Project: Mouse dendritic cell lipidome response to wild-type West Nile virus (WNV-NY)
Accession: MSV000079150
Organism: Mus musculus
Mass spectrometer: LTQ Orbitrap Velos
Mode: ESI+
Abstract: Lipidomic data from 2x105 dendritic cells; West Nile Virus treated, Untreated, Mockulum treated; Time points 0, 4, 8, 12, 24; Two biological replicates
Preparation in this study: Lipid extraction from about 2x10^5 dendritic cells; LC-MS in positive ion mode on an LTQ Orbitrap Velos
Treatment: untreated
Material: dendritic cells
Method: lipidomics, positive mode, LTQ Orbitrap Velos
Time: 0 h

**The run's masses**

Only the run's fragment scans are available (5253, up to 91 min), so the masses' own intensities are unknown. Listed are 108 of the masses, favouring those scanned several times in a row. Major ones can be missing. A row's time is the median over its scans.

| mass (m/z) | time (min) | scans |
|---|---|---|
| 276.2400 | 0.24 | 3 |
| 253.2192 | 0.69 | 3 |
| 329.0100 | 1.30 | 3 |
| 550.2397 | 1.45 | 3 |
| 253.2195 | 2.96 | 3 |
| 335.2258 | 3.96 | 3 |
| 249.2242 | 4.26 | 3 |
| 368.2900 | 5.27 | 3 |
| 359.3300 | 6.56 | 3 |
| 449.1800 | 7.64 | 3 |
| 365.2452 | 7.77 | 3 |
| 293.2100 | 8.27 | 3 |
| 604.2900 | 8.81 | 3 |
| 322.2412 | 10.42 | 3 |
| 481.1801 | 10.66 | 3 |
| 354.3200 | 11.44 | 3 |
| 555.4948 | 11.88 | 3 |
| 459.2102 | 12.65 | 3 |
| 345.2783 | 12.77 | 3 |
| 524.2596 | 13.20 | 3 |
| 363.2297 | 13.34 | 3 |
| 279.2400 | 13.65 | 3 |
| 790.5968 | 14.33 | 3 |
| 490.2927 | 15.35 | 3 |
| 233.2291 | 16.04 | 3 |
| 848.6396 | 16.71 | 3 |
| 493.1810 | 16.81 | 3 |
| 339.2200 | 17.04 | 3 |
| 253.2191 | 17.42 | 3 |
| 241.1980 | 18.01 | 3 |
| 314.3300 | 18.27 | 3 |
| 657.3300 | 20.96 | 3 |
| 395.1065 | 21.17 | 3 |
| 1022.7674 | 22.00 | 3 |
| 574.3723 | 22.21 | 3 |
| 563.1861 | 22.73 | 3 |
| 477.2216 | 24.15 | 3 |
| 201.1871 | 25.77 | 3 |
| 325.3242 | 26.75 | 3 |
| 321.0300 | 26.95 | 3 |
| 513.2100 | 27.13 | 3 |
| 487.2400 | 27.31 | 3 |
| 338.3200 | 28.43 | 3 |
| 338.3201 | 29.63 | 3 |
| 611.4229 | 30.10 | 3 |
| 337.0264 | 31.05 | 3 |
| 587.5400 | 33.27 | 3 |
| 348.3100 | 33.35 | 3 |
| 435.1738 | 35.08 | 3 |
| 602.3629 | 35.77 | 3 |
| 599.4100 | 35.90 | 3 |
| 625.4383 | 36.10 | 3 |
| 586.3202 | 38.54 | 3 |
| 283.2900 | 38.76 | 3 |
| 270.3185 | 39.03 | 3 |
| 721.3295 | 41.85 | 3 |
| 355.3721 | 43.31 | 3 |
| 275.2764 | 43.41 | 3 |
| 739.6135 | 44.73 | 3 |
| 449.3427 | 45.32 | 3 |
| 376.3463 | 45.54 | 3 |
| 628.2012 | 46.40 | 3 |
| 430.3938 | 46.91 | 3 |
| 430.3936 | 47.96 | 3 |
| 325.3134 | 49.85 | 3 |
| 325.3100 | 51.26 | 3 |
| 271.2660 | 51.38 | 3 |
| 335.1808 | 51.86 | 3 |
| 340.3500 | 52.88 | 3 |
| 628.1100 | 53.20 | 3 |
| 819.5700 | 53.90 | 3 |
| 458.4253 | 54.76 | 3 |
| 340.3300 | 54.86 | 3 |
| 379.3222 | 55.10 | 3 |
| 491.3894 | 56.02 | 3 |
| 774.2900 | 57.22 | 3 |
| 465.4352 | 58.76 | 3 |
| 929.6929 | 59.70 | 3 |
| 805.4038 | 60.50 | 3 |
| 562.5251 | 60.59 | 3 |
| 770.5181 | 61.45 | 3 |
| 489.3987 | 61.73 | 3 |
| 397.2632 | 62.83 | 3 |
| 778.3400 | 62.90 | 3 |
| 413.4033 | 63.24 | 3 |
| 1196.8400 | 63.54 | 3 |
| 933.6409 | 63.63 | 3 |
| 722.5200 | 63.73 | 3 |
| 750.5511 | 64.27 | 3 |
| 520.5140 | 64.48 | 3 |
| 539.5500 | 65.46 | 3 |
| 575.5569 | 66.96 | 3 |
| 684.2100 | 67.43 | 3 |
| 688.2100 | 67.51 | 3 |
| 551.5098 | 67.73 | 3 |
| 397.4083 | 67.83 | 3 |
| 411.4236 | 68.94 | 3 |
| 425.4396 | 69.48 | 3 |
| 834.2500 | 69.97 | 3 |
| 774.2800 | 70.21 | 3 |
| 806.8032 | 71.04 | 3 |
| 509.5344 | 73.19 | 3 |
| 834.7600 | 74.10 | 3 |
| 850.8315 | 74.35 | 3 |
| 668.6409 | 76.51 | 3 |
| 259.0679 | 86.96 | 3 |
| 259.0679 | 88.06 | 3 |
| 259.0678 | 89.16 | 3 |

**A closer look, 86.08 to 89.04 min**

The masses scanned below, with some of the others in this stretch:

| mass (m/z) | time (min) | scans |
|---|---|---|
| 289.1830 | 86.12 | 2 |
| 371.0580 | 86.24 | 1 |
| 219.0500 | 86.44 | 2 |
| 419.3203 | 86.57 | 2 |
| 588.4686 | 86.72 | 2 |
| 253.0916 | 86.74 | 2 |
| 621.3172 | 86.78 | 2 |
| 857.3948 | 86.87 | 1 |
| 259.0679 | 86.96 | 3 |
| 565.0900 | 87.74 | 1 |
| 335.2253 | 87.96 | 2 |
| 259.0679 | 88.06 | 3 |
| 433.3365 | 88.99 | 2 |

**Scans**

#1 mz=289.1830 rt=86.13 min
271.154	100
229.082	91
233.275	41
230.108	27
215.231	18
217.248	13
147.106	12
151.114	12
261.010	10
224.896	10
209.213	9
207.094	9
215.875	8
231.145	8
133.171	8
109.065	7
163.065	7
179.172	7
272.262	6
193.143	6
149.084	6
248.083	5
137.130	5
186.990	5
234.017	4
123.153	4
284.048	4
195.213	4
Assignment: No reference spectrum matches. No confident formula. Precursor loses C3H9N to 230.108. Low-mass fragments fit 151.114 C10H15O+.

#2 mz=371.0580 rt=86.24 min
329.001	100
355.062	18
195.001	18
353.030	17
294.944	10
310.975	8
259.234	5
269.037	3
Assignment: Likely metal adduct ion. A better scan would help confirm this. Estimated probability 0.73.

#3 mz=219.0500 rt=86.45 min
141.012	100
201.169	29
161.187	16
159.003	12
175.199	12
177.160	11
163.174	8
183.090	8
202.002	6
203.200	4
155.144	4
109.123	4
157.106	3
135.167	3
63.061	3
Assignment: Ion formula C12H11O2S+; adduct and structure open. A better scan would help confirm this. Some main peaks are unassigned, so the spectrum may be mixed.

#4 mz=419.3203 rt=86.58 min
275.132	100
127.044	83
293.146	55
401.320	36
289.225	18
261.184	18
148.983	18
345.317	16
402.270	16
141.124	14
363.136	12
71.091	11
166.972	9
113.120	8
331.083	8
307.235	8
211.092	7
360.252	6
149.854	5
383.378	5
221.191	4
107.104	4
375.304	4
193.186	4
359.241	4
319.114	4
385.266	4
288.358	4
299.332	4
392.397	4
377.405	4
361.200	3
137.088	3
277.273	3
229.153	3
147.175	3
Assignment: Tentative composition C26H43O4+. Some main peaks are unassigned, so the spectrum may be mixed.

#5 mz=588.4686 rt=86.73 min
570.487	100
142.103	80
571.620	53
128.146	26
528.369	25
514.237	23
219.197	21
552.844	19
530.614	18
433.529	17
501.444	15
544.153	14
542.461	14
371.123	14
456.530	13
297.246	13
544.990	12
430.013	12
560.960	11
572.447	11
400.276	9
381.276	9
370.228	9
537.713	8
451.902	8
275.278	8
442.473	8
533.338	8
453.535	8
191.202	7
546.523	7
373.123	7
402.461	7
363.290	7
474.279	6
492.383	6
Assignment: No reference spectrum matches. No confident formula. Precursor loses CH2O2 to 542.461. Low-mass fragments fit 128.146 C8H18N+.

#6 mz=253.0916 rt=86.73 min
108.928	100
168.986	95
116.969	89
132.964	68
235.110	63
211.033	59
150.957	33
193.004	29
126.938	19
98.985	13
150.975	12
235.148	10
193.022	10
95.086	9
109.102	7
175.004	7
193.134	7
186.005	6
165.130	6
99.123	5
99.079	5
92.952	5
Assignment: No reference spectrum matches. No confident formula. Low-mass fragments fit 109.102 C8H13+, 95.086 C7H11+.

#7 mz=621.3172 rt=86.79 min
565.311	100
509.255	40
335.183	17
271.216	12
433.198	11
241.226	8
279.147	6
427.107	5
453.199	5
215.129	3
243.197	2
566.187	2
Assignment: Ion formula C33H51O7P2+; adduct and structure open. A better scan would help confirm this. Some main peaks are unassigned, so the spectrum may be mixed.

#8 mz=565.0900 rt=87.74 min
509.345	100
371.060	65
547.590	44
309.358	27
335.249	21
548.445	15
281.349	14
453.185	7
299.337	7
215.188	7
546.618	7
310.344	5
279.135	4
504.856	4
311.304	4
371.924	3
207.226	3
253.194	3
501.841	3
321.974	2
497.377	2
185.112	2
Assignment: Tentative composition C16H27N2O16P2+. Some main peaks are unassigned, so the spectrum may be mixed.

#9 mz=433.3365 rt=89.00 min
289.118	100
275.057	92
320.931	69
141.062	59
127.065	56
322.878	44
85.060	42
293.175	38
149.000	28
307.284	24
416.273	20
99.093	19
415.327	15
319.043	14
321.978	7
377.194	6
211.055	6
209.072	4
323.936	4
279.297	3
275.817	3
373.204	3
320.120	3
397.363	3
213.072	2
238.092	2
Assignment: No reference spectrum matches. No confident formula. Precursor loses H2O to 415.327. Low-mass fragments fit 99.093 C5H11N2+.

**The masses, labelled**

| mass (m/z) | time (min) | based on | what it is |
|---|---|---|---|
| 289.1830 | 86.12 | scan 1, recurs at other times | no label (perhaps background, or a peak's tail) |
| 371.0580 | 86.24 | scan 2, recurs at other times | probably a metal adduct ion (perhaps background, or a peak's tail) |
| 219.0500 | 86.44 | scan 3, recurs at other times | probably C12H11O2S+ (the spectrum may be mixed) (perhaps background, or a peak's tail) |
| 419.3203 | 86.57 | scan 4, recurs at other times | tentatively C26H43O4+ (the spectrum may be mixed) (perhaps background, or a peak's tail) |
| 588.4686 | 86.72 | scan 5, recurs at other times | no label (perhaps background, or a peak's tail) |
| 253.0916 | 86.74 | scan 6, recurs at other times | no label (perhaps background, or a peak's tail) |
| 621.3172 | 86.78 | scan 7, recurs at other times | probably C33H51O7P2+ (the spectrum may be mixed) (perhaps background, or a peak's tail) |
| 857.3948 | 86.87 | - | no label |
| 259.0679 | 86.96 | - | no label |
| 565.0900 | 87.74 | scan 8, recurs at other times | tentatively C16H27N2O16P2+ (the spectrum may be mixed) (perhaps background, or a peak's tail) |
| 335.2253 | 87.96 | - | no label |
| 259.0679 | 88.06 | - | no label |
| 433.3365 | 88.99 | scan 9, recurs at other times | no label (perhaps background, or a peak's tail) |